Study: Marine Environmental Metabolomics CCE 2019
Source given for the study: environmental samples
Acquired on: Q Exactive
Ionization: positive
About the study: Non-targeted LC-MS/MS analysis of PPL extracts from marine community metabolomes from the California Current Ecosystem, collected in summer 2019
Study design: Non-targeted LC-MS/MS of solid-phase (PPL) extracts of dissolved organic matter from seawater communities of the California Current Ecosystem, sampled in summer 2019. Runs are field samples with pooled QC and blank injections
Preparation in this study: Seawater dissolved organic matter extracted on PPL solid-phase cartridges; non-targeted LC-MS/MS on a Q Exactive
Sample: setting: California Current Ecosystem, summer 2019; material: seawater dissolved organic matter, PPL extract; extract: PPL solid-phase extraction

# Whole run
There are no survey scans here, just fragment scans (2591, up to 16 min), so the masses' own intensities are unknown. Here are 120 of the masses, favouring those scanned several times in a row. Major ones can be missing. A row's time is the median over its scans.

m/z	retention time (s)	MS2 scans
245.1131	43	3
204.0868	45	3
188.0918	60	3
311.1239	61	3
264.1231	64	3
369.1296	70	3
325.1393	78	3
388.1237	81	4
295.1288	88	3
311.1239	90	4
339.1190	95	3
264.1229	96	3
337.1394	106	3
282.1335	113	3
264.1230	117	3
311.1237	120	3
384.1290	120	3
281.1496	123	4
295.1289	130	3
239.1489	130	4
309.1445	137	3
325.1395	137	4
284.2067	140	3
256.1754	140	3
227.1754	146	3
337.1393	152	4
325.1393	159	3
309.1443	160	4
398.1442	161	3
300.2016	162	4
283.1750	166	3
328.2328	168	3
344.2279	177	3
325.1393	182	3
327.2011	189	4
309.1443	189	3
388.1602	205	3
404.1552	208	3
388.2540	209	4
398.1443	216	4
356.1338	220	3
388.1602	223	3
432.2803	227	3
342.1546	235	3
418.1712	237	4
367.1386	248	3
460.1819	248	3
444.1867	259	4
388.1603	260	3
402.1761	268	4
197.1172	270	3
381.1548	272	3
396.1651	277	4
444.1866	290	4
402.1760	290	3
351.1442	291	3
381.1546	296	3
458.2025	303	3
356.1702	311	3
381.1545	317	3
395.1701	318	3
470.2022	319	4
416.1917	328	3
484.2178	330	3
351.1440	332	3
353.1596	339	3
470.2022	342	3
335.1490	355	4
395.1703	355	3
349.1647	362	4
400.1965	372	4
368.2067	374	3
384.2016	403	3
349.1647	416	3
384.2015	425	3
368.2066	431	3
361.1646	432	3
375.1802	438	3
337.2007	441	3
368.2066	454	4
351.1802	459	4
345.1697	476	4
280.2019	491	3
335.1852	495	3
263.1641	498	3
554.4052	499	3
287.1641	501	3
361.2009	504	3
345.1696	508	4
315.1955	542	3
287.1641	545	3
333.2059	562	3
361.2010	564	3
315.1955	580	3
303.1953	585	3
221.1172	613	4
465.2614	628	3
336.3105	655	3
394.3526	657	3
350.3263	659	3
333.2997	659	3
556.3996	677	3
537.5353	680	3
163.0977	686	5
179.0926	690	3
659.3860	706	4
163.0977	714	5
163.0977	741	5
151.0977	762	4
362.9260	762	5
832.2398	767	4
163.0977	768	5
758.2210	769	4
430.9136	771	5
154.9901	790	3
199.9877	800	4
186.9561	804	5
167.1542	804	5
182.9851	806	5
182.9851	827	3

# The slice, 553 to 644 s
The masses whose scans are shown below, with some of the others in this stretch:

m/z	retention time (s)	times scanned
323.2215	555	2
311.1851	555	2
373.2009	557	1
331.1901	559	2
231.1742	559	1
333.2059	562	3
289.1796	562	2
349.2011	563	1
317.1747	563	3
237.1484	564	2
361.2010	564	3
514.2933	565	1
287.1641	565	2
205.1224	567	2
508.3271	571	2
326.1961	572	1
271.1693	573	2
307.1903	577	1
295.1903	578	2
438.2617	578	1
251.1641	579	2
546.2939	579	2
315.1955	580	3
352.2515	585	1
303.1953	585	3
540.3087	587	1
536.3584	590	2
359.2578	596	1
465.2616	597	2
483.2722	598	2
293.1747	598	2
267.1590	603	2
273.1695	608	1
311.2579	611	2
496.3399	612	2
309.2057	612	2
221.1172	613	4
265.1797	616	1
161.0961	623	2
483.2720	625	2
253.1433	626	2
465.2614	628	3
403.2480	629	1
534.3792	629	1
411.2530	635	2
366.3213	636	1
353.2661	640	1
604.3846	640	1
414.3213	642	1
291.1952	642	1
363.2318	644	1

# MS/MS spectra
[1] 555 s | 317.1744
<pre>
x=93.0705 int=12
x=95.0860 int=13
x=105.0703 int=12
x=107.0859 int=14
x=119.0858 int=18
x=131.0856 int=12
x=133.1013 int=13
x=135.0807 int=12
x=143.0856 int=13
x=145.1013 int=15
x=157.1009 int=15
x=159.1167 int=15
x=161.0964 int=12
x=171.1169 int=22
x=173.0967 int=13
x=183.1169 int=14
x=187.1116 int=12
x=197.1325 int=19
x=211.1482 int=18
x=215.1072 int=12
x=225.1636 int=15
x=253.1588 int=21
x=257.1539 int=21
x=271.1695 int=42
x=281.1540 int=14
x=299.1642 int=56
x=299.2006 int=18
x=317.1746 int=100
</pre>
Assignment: The ion is C19H25O4+. (p = 1.00).
Assigned peaks:
- 317.1746 precursor
- 299.1642 C19H23O3+ (loss of H2O)
- 281.1540 C19H21O2+ (loss of 2 H2O)
- 271.1695 C18H23O2+ (loss of CH2O2)
- 257.1539 C17H21O2+ (loss of C2H4O2)
- 253.1588 C18H21O+ (loss of CH2O2 + H2O)
- 225.1636 C17H21+ (loss of C2H4O4)
- 215.1072 C14H15O2+ (loss of C5H10O2)
- 211.1482 C16H19+ (loss of C3H6O4)
- 197.1325 C15H17+ (loss of C4H8O4)
- 187.1116 C13H15O+ (loss of C6H10O3)
- 183.1169 C14H15+ (loss of C5H10O4)
- 173.0967 C12H13O+ (loss of C7H12O3)
- 171.1169 C13H15+ (loss of C6H10O4)
- 161.0964 C11H13O+ (loss of C8H12O3)
- 159.1167 C12H15+ (loss of C7H10O4)
- 157.1009 C12H13+ (loss of C7H12O4)
- 143.0856 C11H11+ (loss of C8H14O4)
- 135.0807 C9H11O+ (loss of C10H14O3)
- 133.1013 C10H13+ (loss of C9H12O4)
- 131.0856 C10H11+ (loss of C9H14O4)
- 119.0858 C9H11+ (loss of C10H14O4)
- 107.0859 C8H11+
- 105.0703 C8H9+
- 95.0860 C7H11+
- 93.0705 C7H9+

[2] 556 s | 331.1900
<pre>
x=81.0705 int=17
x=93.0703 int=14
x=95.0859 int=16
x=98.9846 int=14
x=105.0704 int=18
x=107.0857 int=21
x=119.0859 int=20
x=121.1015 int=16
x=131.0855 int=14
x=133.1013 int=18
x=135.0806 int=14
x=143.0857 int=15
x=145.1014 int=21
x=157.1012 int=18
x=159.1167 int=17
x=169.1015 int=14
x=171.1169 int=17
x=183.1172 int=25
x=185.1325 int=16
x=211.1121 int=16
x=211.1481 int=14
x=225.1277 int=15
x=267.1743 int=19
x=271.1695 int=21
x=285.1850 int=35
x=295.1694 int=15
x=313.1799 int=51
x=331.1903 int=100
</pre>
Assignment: The ion is C20H27O4+. (p = 1.00).
Assigned peaks:
- 331.1903 precursor
- 313.1799 C20H25O3+ (loss of H2O)
- 295.1694 C20H23O2+ (loss of 2 H2O)
- 285.1850 C19H25O2+ (loss of CH2O2)
- 271.1695 C18H23O2+ (loss of C2H4O2)
- 267.1743 C19H23O+ (loss of CH2O2 + H2O)
- 225.1277 C16H17O+ (loss of C4H10O3)
- 211.1481 C16H19+ (loss of C4H8O4)
- 211.1121 C15H15O+ (loss of C5H12O3)
- 185.1325 C14H17+ (loss of C6H10O4)
- 183.1172 C14H15+ (loss of C6H12O4)
- 171.1169 C13H15+ (loss of C7H12O4)
- 169.1015 C13H13+ (loss of C7H14O4)
- 159.1167 C12H15+ (loss of C8H12O4)
- 157.1012 C12H13+ (loss of C8H14O4)
- 143.0857 C11H11+ (loss of C9H16O4)
- 135.0806 C9H11O+ (loss of C11H16O3)
- 133.1013 C10H13+ (loss of C10H14O4)
- 131.0855 C10H11+
- 121.1015 C9H13+
- 119.0859 C9H11+
- 107.0857 C8H11+
- 105.0704 C8H9+
- 95.0859 C7H11+
- 93.0703 C7H9+
- 81.0705 C6H9+

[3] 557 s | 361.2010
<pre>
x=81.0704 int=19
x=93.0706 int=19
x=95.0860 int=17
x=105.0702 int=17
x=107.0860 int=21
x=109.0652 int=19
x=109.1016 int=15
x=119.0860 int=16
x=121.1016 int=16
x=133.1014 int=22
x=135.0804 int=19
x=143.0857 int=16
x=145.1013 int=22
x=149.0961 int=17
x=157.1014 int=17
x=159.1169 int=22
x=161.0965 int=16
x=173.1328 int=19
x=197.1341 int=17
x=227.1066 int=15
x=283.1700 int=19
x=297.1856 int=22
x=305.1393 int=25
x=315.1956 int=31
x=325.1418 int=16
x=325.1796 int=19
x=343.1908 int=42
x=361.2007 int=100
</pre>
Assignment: The ion is C21H29O5+. (p = 1.00).
Assigned peaks:
- 361.2007 precursor
- 343.1908 C21H27O4+ (loss of H2O)
- 315.1956 C20H27O3+ (loss of CH2O2)
- 305.1393 C17H21O5+ (loss of C4H8)
- 297.1856 C20H25O2+ (loss of CH2O2 + H2O)
- 283.1700 C19H23O2+ (loss of C2H6O3)
- 227.1066 C15H15O2+ (loss of C6H14O3)
- 197.1341 C15H17+ (loss of C6H12O5)
- 173.1328 C13H17+ (loss of C8H12O5)
- 161.0965 C11H13O+
- 159.1169 C12H15+
- 157.1014 C12H13+
- 149.0961 C10H13O+
- 143.0857 C11H11+
- 135.0804 C9H11O+
- 133.1014 C10H13+
- 121.1016 C9H13+
- 119.0860 C9H11+
- 109.1016 C8H13+
- 109.0652 C7H9O+
- 107.0860 C8H11+
- 105.0702 C8H9+
- 95.0860 C7H11+
- 93.0706 C7H9+
- 81.0704 C6H9+

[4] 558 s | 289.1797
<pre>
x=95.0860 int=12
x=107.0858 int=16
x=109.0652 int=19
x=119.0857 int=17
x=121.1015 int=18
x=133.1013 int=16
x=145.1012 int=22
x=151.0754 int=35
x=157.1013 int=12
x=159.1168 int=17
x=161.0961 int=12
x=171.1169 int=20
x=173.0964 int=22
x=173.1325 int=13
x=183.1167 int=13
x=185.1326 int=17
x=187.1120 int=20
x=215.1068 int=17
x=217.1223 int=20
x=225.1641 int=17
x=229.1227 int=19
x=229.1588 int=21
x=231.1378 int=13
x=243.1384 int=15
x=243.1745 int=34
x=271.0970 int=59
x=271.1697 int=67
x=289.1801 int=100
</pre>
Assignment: The ion is C18H25O3+. (p = 1.00).
Assigned peaks:
- 289.1801 precursor
- 271.1697 C18H23O2+ (loss of H2O)
- 243.1745 C17H23O+ (loss of CH2O2)
- 243.1384 C16H19O2+ (loss of C2H6O)
- 231.1378 C15H19O2+ (loss of C3H6O)
- 229.1588 C16H21O+ (loss of C2H4O2)
- 229.1227 C15H17O2+ (loss of C3H8O)
- 225.1641 C17H21+ (loss of CH2O2 + H2O)
- 217.1223 C14H17O2+ (loss of C4H8O)
- 215.1068 C14H15O2+ (loss of C4H10O)
- 187.1120 C13H15O+ (loss of C5H10O2)
- 185.1326 C14H17+ (loss of C4H8O3)
- 183.1167 C14H15+ (loss of C4H10O3)
- 173.1325 C13H17+ (loss of C5H8O3)
- 173.0964 C12H13O+ (loss of C6H12O2)
- 171.1169 C13H15+ (loss of C5H10O3)
- 161.0961 C11H13O+ (loss of C7H12O2)
- 159.1168 C12H15+ (loss of C6H10O3)
- 157.1013 C12H13+ (loss of C6H12O3)
- 151.0754 C9H11O2+ (loss of C9H14O)
- 133.1013 C10H13+ (loss of C8H12O3)
- 121.1015 C9H13+ (loss of C9H12O3)
- 119.0857 C9H11+ (loss of C9H14O3)
- 109.0652 C7H9O+ (loss of C11H16O2)
- 107.0858 C8H11+ (loss of C10H14O3)
- 95.0860 C7H11+ (loss of C11H14O3)

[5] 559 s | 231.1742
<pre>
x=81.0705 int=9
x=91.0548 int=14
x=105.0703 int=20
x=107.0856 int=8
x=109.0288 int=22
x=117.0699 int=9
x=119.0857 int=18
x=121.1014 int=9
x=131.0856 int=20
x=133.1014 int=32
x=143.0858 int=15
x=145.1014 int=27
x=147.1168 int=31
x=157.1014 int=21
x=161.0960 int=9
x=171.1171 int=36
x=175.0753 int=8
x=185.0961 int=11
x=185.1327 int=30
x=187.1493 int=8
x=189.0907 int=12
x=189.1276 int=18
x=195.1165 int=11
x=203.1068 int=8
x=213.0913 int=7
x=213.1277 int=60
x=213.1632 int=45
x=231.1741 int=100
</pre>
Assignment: The ion is C16H23O+. (p = 1.00).
Assigned peaks:
- 231.1741 precursor
- 189.1276 C13H17O+ (loss of C3H6)
- 187.1493 C14H19+ (loss of C2H4O)
- 185.1327 C14H17+ (loss of C2H6O)
- 171.1171 C13H15+ (loss of C3H8O)
- 161.0960 C11H13O+ (loss of C5H10)
- 157.1014 C12H13+ (loss of C4H10O)
- 147.1168 C11H15+ (loss of C5H8O)
- 143.0858 C11H11+ (loss of C5H12O)
- 133.1014 C10H13+ (loss of C6H10O)
- 131.0856 C10H11+ (loss of C6H12O)
- 121.1014 C9H13+ (loss of C7H10O)
- 119.0857 C9H11+ (loss of C7H12O)
- 117.0699 C9H9+ (loss of C7H14O)
- 107.0856 C8H11+ (loss of C8H12O)
- 105.0703 C8H9+ (loss of C8H14O)
- 91.0548 C7H7+ (loss of C9H16O)
- 81.0705 C6H9+ (loss of C10H14O)

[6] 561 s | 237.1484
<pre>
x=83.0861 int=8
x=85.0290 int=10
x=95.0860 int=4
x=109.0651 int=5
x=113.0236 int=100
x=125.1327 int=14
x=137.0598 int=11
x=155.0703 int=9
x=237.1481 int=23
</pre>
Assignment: The ion is C14H21O3+. (p = 1.00).
Assigned peaks:
- 237.1481 precursor
- 155.0703 C8H11O3+ (loss of C6H10)
- 137.0598 C8H9O2+ (loss of C6H12O)
- 125.1327 C9H17+ (loss of C5H4O3)
- 113.0236 C5H5O3+ (loss of C9H16)
- 109.0651 C7H9O+ (loss of C7H12O2)
- 95.0860 C7H11+ (loss of C7H10O3)
- 85.0290 C4H5O2+ (loss of C10H16O)
- 83.0861 C6H11+ (loss of C8H10O3)

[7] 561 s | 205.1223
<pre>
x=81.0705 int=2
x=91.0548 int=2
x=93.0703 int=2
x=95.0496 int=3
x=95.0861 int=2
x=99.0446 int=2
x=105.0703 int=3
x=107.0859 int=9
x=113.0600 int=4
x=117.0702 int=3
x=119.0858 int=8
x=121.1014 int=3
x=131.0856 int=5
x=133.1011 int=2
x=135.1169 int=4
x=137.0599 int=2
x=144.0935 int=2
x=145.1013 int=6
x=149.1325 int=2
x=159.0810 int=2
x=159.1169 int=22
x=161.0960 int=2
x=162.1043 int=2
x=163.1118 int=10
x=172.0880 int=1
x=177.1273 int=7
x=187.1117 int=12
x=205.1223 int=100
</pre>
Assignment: The ion is C13H17O2+. (p = 1.00).
Assigned peaks:
- 205.1223 precursor
- 187.1117 C13H15O+ (loss of H2O)
- 177.1273 C12H17O+ (loss of CO)
- 163.1118 C11H15O+ (loss of C2H2O)
- 161.0960 C11H13O+ (loss of C2H4O)
- 159.1169 C12H15+ (loss of CH2O2)
- 159.0810 C11H11O+ (loss of C2H6O)
- 149.1325 C11H17+ (loss of C2O2)
- 144.0935 C11H12+•
- 137.0599 C8H9O2+ (loss of C5H8)
- 135.1169 C10H15+ (loss of C3H2O2)
- 133.1011 C10H13+ (loss of C3H4O2)
- 131.0856 C10H11+ (loss of C3H6O2)
- 121.1014 C9H13+ (loss of C4H4O2)
- 119.0858 C9H11+ (loss of C4H6O2)
- 117.0702 C9H9+ (loss of C4H8O2)
- 113.0600 C6H9O2+ (loss of C7H8)
- 107.0859 C8H11+ (loss of C5H6O2)
- 105.0703 C8H9+ (loss of C5H8O2)
- 99.0446 C5H7O2+ (loss of C8H10)
- 95.0861 C7H11+ (loss of C6H6O2)
- 95.0496 C6H7O+ (loss of C7H10O)
- 93.0703 C7H9+ (loss of C6H8O2)
- 91.0548 C7H7+ (loss of C6H10O2)
- 81.0705 C6H9+ (loss of C7H8O2)

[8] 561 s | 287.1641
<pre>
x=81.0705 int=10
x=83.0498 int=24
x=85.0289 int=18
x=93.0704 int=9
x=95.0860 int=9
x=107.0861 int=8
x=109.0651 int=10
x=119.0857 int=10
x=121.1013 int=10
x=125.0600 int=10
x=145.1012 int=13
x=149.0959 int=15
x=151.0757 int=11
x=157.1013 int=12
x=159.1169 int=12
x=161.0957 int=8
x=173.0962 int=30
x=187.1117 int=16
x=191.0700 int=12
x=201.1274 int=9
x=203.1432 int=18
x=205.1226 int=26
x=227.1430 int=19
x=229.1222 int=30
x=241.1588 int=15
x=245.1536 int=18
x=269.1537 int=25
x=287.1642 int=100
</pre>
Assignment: The ion is C18H23O3+. (p = 0.99).
Assigned peaks:
- 287.1642 precursor
- 269.1537 C18H21O2+ (loss of H2O)
- 245.1536 C16H21O2+ (loss of C2H2O)
- 241.1588 C17H21O+ (loss of CH2O2)
- 229.1222 C15H17O2+ (loss of C3H6O)
- 227.1430 C16H19O+ (loss of C2H4O2)
- 205.1226 C13H17O2+ (loss of C5H6O)
- 203.1432 C14H19O+ (loss of C4H4O2)
- 201.1274 C14H17O+ (loss of C4H6O2)
- 191.0700 C11H11O3+ (loss of C7H12)
- 187.1117 C13H15O+ (loss of C5H8O2)
- 173.0962 C12H13O+ (loss of C6H10O2)
- 161.0957 C11H13O+ (loss of C7H10O2)
- 159.1169 C12H15+ (loss of C6H8O3)
- 157.1013 C12H13+ (loss of C6H10O3)
- 151.0757 C9H11O2+ (loss of C9H12O)
- 149.0959 C10H13O+ (loss of C8H10O2)
- 125.0600 C7H9O2+ (loss of C11H14O)
- 121.1013 C9H13+ (loss of C9H10O3)
- 119.0857 C9H11+ (loss of C9H12O3)
- 109.0651 C7H9O+ (loss of C11H14O2)
- 107.0861 C8H11+ (loss of C10H12O3)
- 95.0860 C7H11+ (loss of C11H12O3)
- 93.0704 C7H9+ (loss of C11H14O3)
- 85.0289 C4H5O2+
- 83.0498 C5H7O+
- 81.0705 C6H9+

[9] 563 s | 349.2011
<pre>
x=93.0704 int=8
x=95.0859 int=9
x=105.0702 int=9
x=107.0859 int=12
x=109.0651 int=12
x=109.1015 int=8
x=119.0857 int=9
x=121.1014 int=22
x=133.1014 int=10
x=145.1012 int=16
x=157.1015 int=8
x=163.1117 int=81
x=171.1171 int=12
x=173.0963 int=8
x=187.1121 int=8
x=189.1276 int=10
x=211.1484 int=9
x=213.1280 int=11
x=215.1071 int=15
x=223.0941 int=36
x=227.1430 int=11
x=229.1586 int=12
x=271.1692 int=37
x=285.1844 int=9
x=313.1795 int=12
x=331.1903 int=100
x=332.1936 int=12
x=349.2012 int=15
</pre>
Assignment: C20H29O5+; most likely C20H28O5 as [M+H]+. No structure assigned. (p = 0.93).
Assigned peaks:
- 349.2012 precursor
- 271.1692 C18H23O2+ (loss of C2H6O3)
- 229.1586 C16H21O+ (loss of C4H8O4)
- 227.1430 C16H19O+ (loss of C4H10O4)
- 215.1071 C14H15O2+ (loss of C6H14O3)
- 213.1280 C15H17O+ (loss of C5H12O4)
- 211.1484 C16H19+ (loss of C4H10O5)
- 189.1276 C13H17O+ (loss of C7H12O4)
- 187.1121 C13H15O+ (loss of C7H14O4)
- 173.0963 C12H13O+ (loss of C8H16O4)
- 171.1171 C13H15+ (loss of C7H14O5)
- 163.1117 C11H15O+ (loss of C9H14O4)
- 157.1015 C12H13+ (loss of C8H16O5)
- 133.1014 C10H13+
- 121.1014 C9H13+
- 119.0857 C9H11+
- 109.1015 C8H13+
- 109.0651 C7H9O+
- 107.0859 C8H11+
- 105.0702 C8H9+
- 95.0859 C7H11+
- 93.0704 C7H9+

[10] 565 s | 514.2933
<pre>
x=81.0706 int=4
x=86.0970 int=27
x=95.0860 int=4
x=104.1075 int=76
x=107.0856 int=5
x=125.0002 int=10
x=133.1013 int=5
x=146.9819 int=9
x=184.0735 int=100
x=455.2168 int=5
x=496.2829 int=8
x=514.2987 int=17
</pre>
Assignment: Probably LPC 18:5, C26H44NO7P, as [M+H]+. (p = 0.71).
Assigned peaks:
- 514.2987 precursor
- 496.2829 C26H43NO6P+ (loss of H2O)
- 184.0735 C5H15NO4P+
- 133.1013 C10H13+
- 125.0002 C2H6O4P+
- 107.0856 C8H11+
- 104.1075 C5H14NO+
- 95.0860 C7H11+
- 86.0970 C5H12N+
- 81.0706 C6H9+

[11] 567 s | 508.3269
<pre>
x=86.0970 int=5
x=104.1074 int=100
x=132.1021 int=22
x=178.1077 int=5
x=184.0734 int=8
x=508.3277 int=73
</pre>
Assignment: Tentatively CCC=CCC=CCC=CCC=CCC=CCC(=O)OCC(O)COC(OCC[N+](C)(C)C)C(=O)[O-] or a related isomer (C28H45NO7, [M+H]+). (p = 0.69).
Assigned peaks:
- 508.3277 precursor
- 178.1077 C7H16NO4+
- 132.1021 C6H14NO2+
- 104.1074 C5H14NO+
- 86.0970 C5H12N+

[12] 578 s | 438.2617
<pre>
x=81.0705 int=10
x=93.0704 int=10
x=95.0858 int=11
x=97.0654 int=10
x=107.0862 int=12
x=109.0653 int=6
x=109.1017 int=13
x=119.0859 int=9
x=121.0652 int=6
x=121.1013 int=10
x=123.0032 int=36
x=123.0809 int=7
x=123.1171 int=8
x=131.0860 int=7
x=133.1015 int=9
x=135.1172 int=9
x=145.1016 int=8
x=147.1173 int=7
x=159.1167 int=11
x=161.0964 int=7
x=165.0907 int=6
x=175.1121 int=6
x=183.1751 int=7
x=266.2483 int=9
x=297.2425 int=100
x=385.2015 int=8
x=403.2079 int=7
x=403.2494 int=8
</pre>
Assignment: [M+H]+ of LPE 15:1, C20H40NO7P (rule-based lipid annotation).
Assigned peaks:
- 297.2425 C18H33O3+ (loss of C2H8NO4P)
- 266.2483 C17H32NO+ (loss of C3H9O6P)
- 183.1751 C12H23O+
- 175.1121 C12H15O+
- 165.0907 C10H13O2+
- 161.0964 C11H13O+
- 159.1167 C12H15+
- 147.1173 C11H15+
- 135.1172 C10H15+
- 133.1015 C10H13+
- 131.0860 C10H11+
- 123.1171 C9H15+
- 123.0809 C8H11O+
- 121.1013 C9H13+
- 121.0652 C8H9O+
- 119.0859 C9H11+
- 109.1017 C8H13+
- 109.0653 C7H9O+
- 107.0862 C8H11+
- 97.0654 C6H9O+
- 95.0858 C7H11+
- 93.0704 C7H9+
- 81.0705 C6H9+

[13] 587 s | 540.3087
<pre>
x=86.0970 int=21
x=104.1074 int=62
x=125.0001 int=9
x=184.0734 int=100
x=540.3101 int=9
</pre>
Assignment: The ion is C28H47NO7P+. (p = 1.00).
Assigned peaks:
- 540.3101 precursor
- 184.0734 C5H15NO4P+
- 125.0001 C2H6O4P+
- 104.1074 C5H14NO+
- 86.0970 C5H12N+

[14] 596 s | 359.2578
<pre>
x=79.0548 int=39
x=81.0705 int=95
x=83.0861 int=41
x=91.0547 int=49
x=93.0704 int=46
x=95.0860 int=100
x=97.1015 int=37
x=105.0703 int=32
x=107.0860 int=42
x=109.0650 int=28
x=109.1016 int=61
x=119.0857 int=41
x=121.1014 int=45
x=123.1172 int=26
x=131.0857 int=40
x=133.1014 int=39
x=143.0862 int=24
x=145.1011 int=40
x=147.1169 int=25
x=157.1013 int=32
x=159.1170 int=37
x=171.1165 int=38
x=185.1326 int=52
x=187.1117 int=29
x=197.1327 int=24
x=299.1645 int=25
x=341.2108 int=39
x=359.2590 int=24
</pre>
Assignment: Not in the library, but it fragments like 9-hydroxy-1,4a-dimethyl-7-propan-2-yl-2,3,4,9,10,10a-hexahydrophenanthrene-1-carboxylic acid (CC(C)c1ccc2c(c1)C(O)CC1C(C)(C(=O)O)CCCC21C) offset by +42.0470 = +C3H6. (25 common, 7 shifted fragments) Likely C23H34O3, observed as [M+H]+. The scaffold is a hypothesis.
Assigned peaks:
- 359.2590 precursor
- 197.1327 C15H17+ (loss of C8H18O3)
- 187.1117 C13H15O+ (loss of C10H20O2)
- 185.1326 C14H17+ (loss of C9H18O3)
- 171.1165 C13H15+ (loss of C10H20O3)
- 159.1170 C12H15+
- 157.1013 C12H13+
- 147.1169 C11H15+
- 143.0862 C11H11+
- 133.1014 C10H13+
- 131.0857 C10H11+
- 123.1172 C9H15+
- 121.1014 C9H13+
- 119.0857 C9H11+
- 109.1016 C8H13+
- 107.0860 C8H11+
- 105.0703 C8H9+
- 97.1015 C7H13+
- 95.0860 C7H11+
- 93.0704 C7H9+
- 91.0547 C7H7+
- 81.0705 C6H9+
- 79.0548 C6H7+

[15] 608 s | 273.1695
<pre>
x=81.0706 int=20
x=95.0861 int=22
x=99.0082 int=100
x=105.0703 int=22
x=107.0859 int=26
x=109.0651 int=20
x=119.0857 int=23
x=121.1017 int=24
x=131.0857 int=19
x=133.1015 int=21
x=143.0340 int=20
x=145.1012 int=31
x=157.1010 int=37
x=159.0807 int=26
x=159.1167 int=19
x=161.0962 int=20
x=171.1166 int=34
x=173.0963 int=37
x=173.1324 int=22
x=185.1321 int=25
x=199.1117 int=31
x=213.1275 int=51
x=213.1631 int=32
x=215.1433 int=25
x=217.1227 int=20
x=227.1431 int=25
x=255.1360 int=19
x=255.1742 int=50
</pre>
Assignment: C14H25O5+; most likely C14H24O5 as [M+H]+. No structure assigned. (p = 0.90).
Assigned peaks:
- 173.1324 C13H17+
- 173.0963 C12H13O+
- 171.1166 C13H15+
- 161.0962 C11H13O+
- 159.1167 C12H15+
- 159.0807 C11H11O+
- 157.1010 C12H13+
- 143.0340 C6H7O4+ (loss of C8H18O)
- 133.1015 C10H13+
- 131.0857 C10H11+
- 121.1017 C9H13+ (loss of C5H12O5)
- 119.0857 C9H11+
- 109.0651 C7H9O+ (loss of C7H16O4)
- 107.0859 C8H11+ (loss of C6H14O5)
- 105.0703 C8H9+
- 99.0082 C4H3O3+ (loss of C10H22O2)
- 95.0861 C7H11+ (loss of C7H14O5)
- 81.0706 C6H9+ (loss of C8H16O5)

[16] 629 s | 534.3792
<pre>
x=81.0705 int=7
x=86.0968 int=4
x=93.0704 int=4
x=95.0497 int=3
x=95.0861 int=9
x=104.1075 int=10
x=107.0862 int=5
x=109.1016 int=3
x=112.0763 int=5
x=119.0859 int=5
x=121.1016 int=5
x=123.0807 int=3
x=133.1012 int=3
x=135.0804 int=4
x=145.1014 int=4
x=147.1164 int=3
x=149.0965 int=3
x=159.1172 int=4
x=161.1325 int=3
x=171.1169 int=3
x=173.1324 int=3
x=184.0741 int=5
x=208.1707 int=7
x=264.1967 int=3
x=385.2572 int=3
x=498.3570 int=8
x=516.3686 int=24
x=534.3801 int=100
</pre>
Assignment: The ion is C31H52NO6+. (p = 0.97).
Assigned peaks:
- 534.3801 precursor
- 516.3686 C31H50NO5+ (loss of H2O)
- 264.1967 C16H26NO2+
- 208.1707 C13H22NO+
- 173.1324 C13H17+
- 171.1169 C13H15+
- 161.1325 C12H17+
- 159.1172 C12H15+
- 149.0965 C10H13O+
- 147.1164 C11H15+
- 135.0804 C9H11O+
- 133.1012 C10H13+
- 123.0807 C8H11O+
- 121.1016 C9H13+
- 119.0859 C9H11+
- 112.0763 C6H10NO+
- 109.1016 C8H13+
- 107.0862 C8H11+
- 104.1075 C5H14NO+
- 95.0861 C7H11+
- 95.0497 C6H7O+
- 93.0704 C7H9+
- 86.0968 C5H12N+
- 81.0705 C6H9+

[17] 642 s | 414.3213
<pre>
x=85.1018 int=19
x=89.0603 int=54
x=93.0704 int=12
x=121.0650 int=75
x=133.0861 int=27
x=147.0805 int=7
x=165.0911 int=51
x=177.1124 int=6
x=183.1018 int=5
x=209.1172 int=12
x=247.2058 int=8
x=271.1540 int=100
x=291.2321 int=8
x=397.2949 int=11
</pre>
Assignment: C23H44NO5+; most likely C23H40O5 as [M+NH4]+. No structure assigned. (p = 1.00).
Assigned peaks:
- 397.2949 C23H41O5+ (loss of NH3)
- 271.1540 C14H23O5+ (loss of C9H21N)
- 209.1172 C12H17O3+
- 183.1018 C10H15O3+
- 165.0911 C10H13O2+
- 147.0805 C10H11O+
- 121.0650 C8H9O+
- 93.0704 C7H9+
- 85.1018 C6H13+

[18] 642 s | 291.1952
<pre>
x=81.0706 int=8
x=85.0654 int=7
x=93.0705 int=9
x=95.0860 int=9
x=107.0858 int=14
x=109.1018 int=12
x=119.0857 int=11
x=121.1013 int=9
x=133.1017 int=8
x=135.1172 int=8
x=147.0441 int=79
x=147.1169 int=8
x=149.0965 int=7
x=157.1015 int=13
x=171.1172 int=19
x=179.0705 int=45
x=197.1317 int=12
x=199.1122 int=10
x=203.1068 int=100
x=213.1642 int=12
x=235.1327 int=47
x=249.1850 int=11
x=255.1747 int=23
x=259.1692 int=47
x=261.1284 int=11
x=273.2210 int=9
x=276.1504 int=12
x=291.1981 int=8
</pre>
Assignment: Tentatively COC(=O)C=Cc1cc(C(C)(C)C)c(O)c(C(C)(C)C)c1 or a related isomer (C18H26O3, [M+H]+). (p = 0.51).
Chance of each structure for C18H26O3 [M+H]+:
- COC(=O)C=Cc1cc(C(C)(C)C)c(O)c(C(C)(C)C)c1 (0.27)
- COC(=O)C=Cc1cc(C(C)(C)C)cc(C(C)(C)C)c1O (0.03)
- something else (0.70)
Assigned peaks:
- 291.1981 precursor
- 259.1692 C17H23O2+ (loss of CH4O)
- 255.1747 C18H23O+ (loss of 2 H2O)
- 249.1850 C16H25O2+ (loss of C2H2O)
- 235.1327 C14H19O3+ (loss of C4H8)
- 213.1642 C16H21+ (loss of C2H6O3)
- 203.1068 C13H15O2+ (loss of C5H12O)
- 179.0705 C10H11O3+ (loss of C8H16)
- 171.1172 C13H15+ (loss of C5H12O3)
- 157.1015 C12H13+ (loss of C6H14O3)
- 149.0965 C10H13O+ (loss of C8H14O2)
- 147.1169 C11H15+ (loss of C7H12O3)
- 147.0441 C9H7O2+ (loss of C9H20O)
- 135.1172 C10H15+ (loss of C8H12O3)
- 133.1017 C10H13+ (loss of C8H14O3)
- 121.1013 C9H13+ (loss of C9H14O3)
- 119.0857 C9H11+ (loss of C9H16O3)
- 109.1018 C8H13+ (loss of C10H14O3)
- 107.0858 C8H11+ (loss of C10H16O3)
- 95.0860 C7H11+ (loss of C11H16O3)
- 93.0705 C7H9+ (loss of C11H18O3)
- 85.0654 C5H9O+
- 81.0706 C6H9+

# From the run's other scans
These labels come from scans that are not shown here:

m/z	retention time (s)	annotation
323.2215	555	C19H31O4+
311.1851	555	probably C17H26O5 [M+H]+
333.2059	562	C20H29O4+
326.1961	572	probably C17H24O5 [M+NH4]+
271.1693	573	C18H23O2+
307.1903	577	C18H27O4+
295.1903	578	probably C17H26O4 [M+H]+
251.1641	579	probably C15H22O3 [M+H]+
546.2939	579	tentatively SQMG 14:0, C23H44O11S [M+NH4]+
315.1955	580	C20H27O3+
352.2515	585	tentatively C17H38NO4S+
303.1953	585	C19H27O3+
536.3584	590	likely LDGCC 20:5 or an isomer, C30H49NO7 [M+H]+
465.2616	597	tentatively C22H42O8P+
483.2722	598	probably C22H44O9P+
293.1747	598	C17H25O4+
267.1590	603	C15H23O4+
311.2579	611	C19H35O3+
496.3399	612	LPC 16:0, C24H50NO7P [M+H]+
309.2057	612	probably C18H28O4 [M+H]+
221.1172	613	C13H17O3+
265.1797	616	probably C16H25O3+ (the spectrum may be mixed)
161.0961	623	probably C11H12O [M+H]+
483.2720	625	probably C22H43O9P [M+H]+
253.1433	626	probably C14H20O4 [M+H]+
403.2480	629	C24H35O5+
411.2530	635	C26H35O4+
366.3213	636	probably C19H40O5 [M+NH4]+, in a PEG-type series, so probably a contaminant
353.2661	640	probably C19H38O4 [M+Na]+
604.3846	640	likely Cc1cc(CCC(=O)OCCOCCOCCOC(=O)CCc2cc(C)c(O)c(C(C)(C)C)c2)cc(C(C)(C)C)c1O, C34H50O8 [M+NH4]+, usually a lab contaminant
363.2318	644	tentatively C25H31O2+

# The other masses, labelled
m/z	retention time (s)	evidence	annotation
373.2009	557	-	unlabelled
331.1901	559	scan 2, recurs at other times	C20H27O4+ (perhaps background, or a peak's tail)
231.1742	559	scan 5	C16H23O+
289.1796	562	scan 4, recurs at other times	C18H25O3+ (perhaps background, or a peak's tail)
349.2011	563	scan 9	probably C20H28O5 [M+H]+
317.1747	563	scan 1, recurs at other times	C19H25O4+ (perhaps background, or a peak's tail)
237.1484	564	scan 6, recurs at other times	C14H21O3+ (perhaps background, or a peak's tail)
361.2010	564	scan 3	C21H29O5+
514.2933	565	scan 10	likely LPC 18:5, C26H44NO7P [M+H]+
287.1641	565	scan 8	C18H23O3+
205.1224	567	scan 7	C13H17O2+
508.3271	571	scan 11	tentatively CCC=CCC=CCC=CCC=CCC=CCC(=O)OCC(O)COC(OCC[N+](C)(C)C)C(=O)[O-] or an isomer, C28H45NO7 [M+H]+
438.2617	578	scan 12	LPE 15:1, C20H40NO7P [M+H]+
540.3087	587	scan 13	C28H47NO7P+
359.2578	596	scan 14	probably C23H34O3 [M+H]+
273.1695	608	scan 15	probably C14H24O5 [M+H]+
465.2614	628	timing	probably [M+H-H2O]+ of the molecule that gives 483.2720 (C22H43O9P)
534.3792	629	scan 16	C31H52NO6+
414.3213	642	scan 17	probably C23H40O5 [M+NH4]+
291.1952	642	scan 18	tentatively COC(=O)C=Cc1cc(C(C)(C)C)c(O)c(C(C)(C)C)c1 or an isomer, C18H26O3 [M+H]+, usually a lab contaminant

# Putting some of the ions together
- At 625 s, 2 masses probably come from one molecule, C22H43O9P: 483.2720 [M+H]+ and 465.2614 [M+H-H2O]+.